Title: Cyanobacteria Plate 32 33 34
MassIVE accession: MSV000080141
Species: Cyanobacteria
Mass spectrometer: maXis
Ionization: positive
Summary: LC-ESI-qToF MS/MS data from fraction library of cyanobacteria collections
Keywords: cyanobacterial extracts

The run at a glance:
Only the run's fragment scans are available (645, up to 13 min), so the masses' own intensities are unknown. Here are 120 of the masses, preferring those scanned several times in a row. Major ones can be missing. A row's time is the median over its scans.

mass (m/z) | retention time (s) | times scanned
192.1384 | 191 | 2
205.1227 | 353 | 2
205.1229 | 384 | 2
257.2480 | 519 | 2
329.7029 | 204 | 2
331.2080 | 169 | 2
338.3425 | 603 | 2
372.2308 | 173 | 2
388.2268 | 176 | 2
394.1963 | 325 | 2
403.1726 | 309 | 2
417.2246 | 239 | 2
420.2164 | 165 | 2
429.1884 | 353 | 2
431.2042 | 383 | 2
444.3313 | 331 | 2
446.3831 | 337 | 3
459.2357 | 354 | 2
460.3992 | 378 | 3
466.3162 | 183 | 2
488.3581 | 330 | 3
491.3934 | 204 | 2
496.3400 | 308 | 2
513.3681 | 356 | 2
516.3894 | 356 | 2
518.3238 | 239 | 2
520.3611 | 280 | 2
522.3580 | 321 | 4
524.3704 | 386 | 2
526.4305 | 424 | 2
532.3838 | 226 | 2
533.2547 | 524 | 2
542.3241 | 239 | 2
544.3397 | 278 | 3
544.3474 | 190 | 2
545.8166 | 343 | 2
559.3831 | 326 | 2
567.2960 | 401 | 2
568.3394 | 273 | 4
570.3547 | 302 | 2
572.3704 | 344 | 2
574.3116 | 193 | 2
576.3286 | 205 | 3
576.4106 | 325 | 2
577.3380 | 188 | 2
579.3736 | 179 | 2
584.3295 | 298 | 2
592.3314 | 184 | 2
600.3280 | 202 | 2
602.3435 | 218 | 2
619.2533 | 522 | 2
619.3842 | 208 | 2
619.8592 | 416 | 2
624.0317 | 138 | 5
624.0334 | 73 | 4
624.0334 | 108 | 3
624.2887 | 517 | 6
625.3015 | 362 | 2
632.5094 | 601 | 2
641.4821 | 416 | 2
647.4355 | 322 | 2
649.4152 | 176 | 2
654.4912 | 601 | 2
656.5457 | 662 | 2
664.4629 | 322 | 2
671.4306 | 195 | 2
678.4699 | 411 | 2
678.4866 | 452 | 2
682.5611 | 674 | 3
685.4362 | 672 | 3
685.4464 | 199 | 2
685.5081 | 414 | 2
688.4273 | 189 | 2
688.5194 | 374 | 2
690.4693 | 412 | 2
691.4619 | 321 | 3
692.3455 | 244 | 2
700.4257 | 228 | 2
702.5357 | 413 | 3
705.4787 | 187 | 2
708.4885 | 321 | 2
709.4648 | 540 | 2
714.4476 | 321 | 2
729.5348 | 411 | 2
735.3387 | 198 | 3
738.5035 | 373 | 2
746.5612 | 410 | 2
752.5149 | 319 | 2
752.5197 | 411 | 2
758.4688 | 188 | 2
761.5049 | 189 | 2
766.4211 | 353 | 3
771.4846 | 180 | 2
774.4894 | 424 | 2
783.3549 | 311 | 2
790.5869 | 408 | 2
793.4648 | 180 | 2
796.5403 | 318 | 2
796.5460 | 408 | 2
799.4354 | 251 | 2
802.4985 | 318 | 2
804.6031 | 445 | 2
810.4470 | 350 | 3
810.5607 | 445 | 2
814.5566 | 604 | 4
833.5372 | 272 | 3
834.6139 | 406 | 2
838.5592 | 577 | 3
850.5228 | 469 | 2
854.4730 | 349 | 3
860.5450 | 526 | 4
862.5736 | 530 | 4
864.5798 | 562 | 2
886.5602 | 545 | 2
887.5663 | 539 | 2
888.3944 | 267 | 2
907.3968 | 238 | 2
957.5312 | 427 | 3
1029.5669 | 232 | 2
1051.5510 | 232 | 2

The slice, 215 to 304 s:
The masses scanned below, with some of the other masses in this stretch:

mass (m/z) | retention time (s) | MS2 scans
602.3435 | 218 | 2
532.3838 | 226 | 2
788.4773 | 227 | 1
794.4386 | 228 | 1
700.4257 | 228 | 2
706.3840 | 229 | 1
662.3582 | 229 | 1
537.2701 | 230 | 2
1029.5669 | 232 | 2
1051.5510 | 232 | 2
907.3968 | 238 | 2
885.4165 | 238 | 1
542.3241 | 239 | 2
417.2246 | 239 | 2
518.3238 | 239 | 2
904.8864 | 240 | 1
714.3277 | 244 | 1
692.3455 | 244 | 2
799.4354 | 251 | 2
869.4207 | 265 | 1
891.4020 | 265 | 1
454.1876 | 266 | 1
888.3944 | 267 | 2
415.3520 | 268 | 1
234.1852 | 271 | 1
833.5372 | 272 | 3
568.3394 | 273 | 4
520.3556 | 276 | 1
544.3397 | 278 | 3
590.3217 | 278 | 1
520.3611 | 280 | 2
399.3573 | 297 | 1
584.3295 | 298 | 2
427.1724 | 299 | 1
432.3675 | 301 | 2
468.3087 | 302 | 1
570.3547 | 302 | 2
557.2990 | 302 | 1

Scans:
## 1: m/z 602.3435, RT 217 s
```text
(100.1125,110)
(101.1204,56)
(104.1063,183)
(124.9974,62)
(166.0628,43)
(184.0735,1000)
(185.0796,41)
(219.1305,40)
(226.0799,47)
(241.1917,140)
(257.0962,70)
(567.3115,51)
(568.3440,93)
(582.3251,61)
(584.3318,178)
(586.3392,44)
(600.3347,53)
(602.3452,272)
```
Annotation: Tentatively the lipid PC 22:4;O (C30H52NO9P, [M+H]+).
Assigned peaks: 602.3452 precursor | 567.3115 C30H48O8P+ (loss of H2O + NH3) | 184.0735 C5H15NO4P+ | 166.0628 C5H13NO3P+ | 104.1063 C5H14NO+ | 100.1125 C6H14N+

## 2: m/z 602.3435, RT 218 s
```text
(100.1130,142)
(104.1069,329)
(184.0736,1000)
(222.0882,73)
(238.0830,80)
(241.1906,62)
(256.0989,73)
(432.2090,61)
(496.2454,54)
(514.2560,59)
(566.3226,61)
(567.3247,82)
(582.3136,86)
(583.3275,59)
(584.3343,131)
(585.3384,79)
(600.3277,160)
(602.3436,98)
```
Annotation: Tentatively the lipid PC 22:4;O (C30H52NO9P, [M+H]+).
Assigned peaks: 602.3436 precursor | 584.3343 C30H51NO8P+ (loss of H2O) | 566.3226 C30H49NO7P+ (loss of 2 H2O) | 514.2560 C25H41NO8P+ (loss of C5H12O) | 256.0989 C15H14NO3+ | 238.0830 C8H17NO5P+ | 222.0882 C8H17NO4P+ | 184.0736 C5H15NO4P+ | 104.1069 C5H14NO+ | 100.1130 C6H14N+

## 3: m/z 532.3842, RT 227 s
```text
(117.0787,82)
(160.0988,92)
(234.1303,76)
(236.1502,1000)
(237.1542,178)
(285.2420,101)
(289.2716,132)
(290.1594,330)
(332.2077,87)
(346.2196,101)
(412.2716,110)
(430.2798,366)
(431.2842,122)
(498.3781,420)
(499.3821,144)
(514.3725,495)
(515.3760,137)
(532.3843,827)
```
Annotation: Precursor loses H2O to 514.3725.

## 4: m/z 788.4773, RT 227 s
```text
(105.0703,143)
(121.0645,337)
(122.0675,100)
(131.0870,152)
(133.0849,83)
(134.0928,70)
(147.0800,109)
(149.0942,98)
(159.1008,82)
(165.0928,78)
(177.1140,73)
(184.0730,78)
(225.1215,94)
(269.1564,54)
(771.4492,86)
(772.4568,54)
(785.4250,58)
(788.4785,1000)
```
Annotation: Best ion formula, uncertain: C40H70NO14+. This scan alone may not settle the call.
Assigned peaks: 788.4785 precursor | 147.0800 C10H11O+ | 131.0870 C10H11+ | 121.0645 C8H9O+ | 105.0703 C8H9+

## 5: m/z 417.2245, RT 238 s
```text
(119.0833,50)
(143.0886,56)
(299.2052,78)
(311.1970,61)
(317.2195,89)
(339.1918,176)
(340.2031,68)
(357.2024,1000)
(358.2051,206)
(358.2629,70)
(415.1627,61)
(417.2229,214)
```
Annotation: Ion C22H34NaO6+, likely [M+Na]+ of C22H34O6; structure open. This scan alone may not settle the call.
Assigned peaks: 417.2229 precursor | 357.2024 C20H30NaO4+ (loss of C2H4O2) | 339.1918 C20H28NaO3+ (loss of C2H6O3) | 311.1970 C19H28NaO2+ (loss of C3H6O4)

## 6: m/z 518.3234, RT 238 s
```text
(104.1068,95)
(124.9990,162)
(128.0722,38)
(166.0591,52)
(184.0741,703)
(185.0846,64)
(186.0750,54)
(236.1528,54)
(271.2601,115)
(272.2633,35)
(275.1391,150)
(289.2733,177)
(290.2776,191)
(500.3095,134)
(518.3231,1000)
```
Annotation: lysophosphatidylcholine; LPC 18:3; C26H48NO7P; [M+H]+. The chain is known only by its carbons and double bonds.
Assigned peaks: 518.3231 precursor | 289.2733 C17H37O3+ | 184.0741 C5H15NO4P+ | 104.1068 C5H14NO+

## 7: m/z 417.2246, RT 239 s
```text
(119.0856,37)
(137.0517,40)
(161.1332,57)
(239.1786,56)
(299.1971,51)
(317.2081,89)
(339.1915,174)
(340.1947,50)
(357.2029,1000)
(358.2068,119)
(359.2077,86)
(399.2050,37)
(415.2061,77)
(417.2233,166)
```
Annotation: Ion C22H34NaO6+, likely [M+Na]+ of C22H34O6; structure open. This scan alone may not settle the call.
Assigned peaks: 417.2233 precursor | 357.2029 C20H30NaO4+ (loss of C2H4O2) | 317.2081 C18H30NaO3+ (loss of C4H4O3) | 299.1971 C18H28NaO2+ (loss of C4H6O4) | 161.1332 C12H17+

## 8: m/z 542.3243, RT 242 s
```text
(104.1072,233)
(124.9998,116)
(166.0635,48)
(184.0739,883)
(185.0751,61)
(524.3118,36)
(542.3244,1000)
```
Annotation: LPC 20:5, C28H48NO7P, [M+H]+; lysophosphatidylcholine by its class-specific fragments.
Assigned peaks: 542.3244 precursor | 524.3118 C28H47NO6P+ (loss of H2O) | 184.0739 C5H15NO4P+ | 166.0635 C5H13NO3P+ | 124.9998 C2H6O4P+ | 104.1072 C5H14NO+

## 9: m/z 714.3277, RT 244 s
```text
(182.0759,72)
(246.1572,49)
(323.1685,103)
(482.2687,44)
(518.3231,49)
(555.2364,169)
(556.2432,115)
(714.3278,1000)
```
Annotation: Best ion formula, uncertain: C40H45N5NaO6+.
Assigned peaks: 714.3278 precursor | 555.2364 C33H32N4NaO3+ (loss of C7H13NO3) | 323.1685 C13H24N4NaO4+

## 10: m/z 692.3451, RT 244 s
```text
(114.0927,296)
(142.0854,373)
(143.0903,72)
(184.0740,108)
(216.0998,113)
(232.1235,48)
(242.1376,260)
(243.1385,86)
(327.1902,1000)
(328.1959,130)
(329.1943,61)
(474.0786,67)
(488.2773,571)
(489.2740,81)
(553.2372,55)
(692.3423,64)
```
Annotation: Best ion formula, uncertain: C37H50N5O6S+. Another ion of the same compound would help confirm this.
Assigned peaks: 692.3423 precursor | 553.2372 C30H37N2O6S+ (loss of C7H13N3) | 327.1902 C20H27N2S+ | 242.1376 C10H18N4O3+• | 232.1235 C8H18N5OS+ | 114.0927 C6H12NO+

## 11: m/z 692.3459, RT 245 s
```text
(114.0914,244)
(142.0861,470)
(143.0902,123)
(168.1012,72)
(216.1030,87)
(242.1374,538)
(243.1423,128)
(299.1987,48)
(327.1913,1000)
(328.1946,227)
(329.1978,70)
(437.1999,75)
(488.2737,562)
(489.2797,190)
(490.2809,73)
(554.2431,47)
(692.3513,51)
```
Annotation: Best ion formula, uncertain: C37H50N5O6S+. Another ion of the same compound would help confirm this.
Assigned peaks: 692.3513 precursor | 554.2431 C28H36N5O5S+ (loss of C9H14O) | 299.1987 C15H27N2O4+ | 242.1374 C10H18N4O3+• | 216.1030 C13H14NO2+ | 142.0861 C7H12NO2+ | 114.0914 C6H12NO+

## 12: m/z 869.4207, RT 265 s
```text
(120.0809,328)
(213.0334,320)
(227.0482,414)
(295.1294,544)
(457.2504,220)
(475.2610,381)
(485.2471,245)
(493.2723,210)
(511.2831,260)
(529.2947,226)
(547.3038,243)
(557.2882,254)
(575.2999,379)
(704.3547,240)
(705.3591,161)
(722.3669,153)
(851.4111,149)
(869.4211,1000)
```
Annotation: Precursor loses H2O to 851.4111. By mass alone: 120.0809 C8H10N+. Possible markers: 120.0809 (phenylalanine immonium).

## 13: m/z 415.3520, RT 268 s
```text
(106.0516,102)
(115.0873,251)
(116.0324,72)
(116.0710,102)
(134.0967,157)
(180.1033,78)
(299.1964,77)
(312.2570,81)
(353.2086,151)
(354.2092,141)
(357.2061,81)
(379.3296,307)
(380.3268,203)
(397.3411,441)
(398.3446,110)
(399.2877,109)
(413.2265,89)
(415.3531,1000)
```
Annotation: [M+H]+ of C23H46N2O4; probably CCCCCCCCCCCCCCC(O)CC(=O)NC(CCCCN)C(=O)O or a near isomer.

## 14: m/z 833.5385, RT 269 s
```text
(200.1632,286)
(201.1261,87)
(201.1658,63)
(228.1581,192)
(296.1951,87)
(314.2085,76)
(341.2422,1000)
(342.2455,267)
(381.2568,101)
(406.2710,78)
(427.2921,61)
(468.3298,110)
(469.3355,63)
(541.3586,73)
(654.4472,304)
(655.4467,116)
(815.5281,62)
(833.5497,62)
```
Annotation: Ion C43H73N6O10+, likely [M+H]+ of C43H72N6O10; structure open. Class: Carboxylic acids and derivatives.
Assigned peaks: 833.5497 precursor | 815.5281 C43H71N6O9+ (loss of H2O) | 468.3298 C21H46N3O8+ | 406.2710 C22H36N3O4+ | 314.2085 C15H28N3O4+

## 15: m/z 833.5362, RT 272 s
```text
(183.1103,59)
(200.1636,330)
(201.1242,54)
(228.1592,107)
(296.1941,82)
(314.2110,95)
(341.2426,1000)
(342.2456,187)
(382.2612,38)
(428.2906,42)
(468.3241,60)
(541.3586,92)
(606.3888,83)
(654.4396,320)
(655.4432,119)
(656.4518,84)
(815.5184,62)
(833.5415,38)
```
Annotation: Ion C43H73N6O10+, likely [M+H]+ of C43H72N6O10; structure open. Class: Carboxylic acids and derivatives.
Assigned peaks: 833.5415 precursor | 606.3888 C31H52N5O7+ | 468.3241 C28H42N3O3+ | 296.1941 C10H26N5O5+ | 228.1592 C12H22NO3+ | 201.1242 C9H17N2O3+ | 183.1103 C4H15N4O4+

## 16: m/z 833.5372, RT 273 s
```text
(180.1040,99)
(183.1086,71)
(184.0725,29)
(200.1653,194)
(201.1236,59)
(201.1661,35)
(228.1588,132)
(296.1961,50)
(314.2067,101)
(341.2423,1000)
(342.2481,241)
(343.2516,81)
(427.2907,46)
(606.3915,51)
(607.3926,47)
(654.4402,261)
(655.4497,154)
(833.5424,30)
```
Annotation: Ion C43H73N6O10+, likely [M+H]+ of C43H72N6O10; structure open. Class: Carboxylic acids and derivatives.
Assigned peaks: 833.5424 precursor | 607.3926 C28H55N4O10+ | 606.3915 C31H52N5O7+ | 201.1236 C9H17N2O3+ | 200.1653 C11H22NO2+ | 183.1086 C4H15N4O4+

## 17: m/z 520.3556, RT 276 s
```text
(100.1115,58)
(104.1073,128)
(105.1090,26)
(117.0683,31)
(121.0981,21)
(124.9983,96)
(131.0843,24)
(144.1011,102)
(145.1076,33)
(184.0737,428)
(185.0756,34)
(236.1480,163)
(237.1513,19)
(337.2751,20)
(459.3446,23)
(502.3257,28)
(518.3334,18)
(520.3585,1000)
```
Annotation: By mass alone: 104.1073 C5H14NO+, 100.1115 C6H14N+. Possible markers: 104.1073 (choline).

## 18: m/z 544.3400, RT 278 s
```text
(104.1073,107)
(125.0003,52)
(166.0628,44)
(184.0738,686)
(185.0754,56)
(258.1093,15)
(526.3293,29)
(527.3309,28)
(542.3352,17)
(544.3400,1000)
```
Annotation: Level 3: LPC 20:4 | C28H50NO7P | [M+H]+.
Assigned peaks: 526.3293 C28H49NO6P+ (loss of H2O) | 184.0738 C5H15NO4P+ | 166.0628 C5H13NO3P+ | 125.0003 C2H6O4P+ | 104.1073 C5H14NO+

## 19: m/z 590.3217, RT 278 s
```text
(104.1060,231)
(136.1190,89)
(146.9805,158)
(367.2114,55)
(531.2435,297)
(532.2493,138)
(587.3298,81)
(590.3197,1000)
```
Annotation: Ion formula C30H50NNaO7P+; adduct and structure open. Another ion of the same compound would help confirm this.

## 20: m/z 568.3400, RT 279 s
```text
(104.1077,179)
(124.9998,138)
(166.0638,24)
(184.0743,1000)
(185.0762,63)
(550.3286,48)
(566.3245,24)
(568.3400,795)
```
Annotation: lysophosphatidylcholine; LPC 22:6; C30H50NO7P; [M+H]+.
Assigned peaks: 568.3400 precursor | 550.3286 C30H49NO6P+ (loss of H2O) | 184.0743 C5H15NO4P+ | 124.9998 C2H6O4P+ | 104.1077 C5H14NO+

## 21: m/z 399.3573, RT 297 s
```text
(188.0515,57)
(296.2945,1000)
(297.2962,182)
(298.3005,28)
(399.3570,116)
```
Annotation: [M+H]+ of C23H46N2O3; probably pendecamaine, CCCCCCCCCCCCCCCC(=O)NCCC[N+](C)(C)CC(=O)[O-] or a near isomer. Class: Carboxylic acids and derivatives.
Assigned peaks: 399.3570 precursor | 296.2945 C19H38NO+ (loss of C4H9NO2)

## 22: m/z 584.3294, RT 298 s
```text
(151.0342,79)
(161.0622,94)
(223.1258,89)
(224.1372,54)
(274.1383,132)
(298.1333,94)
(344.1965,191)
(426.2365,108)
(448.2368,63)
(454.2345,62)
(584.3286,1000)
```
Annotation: Best ion formula, uncertain: C30H47N3NaO7+.
Assigned peaks: 584.3286 precursor | 426.2365 C22H33N3NaO4+ (loss of C8H14O3) | 274.1383 C9H21N3NaO5+ | 224.1372 C9H19N3NaO2+

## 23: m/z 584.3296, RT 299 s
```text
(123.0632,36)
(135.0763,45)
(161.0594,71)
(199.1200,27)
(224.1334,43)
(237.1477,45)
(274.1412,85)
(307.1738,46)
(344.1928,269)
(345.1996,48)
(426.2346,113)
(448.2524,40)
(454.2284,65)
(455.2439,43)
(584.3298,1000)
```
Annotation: Best ion formula, uncertain: C30H47N3NaO7+. This scan alone may not settle the call.
Assigned peaks: 584.3298 precursor | 448.2524 C28H34NO4+ | 345.1996 C14H30N2NaO6+ | 199.1200 C11H16N2Na+ | 161.0594 C10H9O2+ | 135.0763 C4H11N2O3+

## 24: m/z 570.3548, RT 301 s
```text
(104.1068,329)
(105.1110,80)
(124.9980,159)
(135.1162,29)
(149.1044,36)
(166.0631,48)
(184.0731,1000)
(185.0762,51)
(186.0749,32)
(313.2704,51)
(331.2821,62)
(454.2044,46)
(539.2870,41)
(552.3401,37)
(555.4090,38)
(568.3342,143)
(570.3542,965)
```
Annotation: LPC 22:5, C30H52NO7P, [M+H]+; lysophosphatidylcholine by its class-specific fragments.
Assigned peaks: 570.3542 precursor | 184.0731 C5H15NO4P+ | 166.0631 C5H13NO3P+ | 104.1068 C5H14NO+

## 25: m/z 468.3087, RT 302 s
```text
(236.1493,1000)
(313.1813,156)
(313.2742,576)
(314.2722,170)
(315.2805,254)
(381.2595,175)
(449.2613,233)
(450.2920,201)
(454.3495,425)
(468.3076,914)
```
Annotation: Best ion formula, uncertain: C22H47NO7P+.

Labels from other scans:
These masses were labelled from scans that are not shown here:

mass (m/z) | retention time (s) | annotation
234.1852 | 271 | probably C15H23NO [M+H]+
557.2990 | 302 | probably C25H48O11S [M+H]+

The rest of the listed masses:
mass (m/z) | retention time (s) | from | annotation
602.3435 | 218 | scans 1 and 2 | tentatively PC 22:4;O, C30H52NO9P [M+H]+
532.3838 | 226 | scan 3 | no label
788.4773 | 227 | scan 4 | tentatively C40H70NO14+
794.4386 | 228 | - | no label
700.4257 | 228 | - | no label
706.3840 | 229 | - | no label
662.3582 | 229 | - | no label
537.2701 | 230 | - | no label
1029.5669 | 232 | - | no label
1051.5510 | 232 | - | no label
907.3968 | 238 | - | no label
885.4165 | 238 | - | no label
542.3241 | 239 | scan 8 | LPC 20:5, C28H48NO7P [M+H]+
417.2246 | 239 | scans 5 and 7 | probably C22H34O6 [M+Na]+
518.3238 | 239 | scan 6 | LPC 18:3, C26H48NO7P [M+H]+
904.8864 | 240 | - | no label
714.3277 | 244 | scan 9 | tentatively C40H45N5NaO6+
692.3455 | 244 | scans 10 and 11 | tentatively C37H50N5O6S+
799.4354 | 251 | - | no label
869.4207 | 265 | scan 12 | no label
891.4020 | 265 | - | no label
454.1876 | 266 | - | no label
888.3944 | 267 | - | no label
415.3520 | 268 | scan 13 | likely CCCCCCCCCCCCCCC(O)CC(=O)NC(CCCCN)C(=O)O or an isomer, C23H46N2O4 [M+H]+
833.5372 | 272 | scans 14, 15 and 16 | probably C43H72N6O10 [M+H]+
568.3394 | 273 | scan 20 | LPC 22:6, C30H50NO7P [M+H]+
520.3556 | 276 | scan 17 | no label
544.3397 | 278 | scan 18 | LPC 20:4, C28H50NO7P [M+H]+
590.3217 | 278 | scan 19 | probably C30H50NNaO7P+
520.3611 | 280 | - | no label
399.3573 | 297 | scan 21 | likely pendecamaine or an isomer, C23H46N2O3 [M+H]+, usually a lab contaminant
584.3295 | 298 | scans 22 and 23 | tentatively C30H47N3NaO7+
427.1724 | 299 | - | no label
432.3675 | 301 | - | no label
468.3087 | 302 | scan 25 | tentatively C22H47NO7P+
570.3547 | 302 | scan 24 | LPC 22:5, C30H52NO7P [M+H]+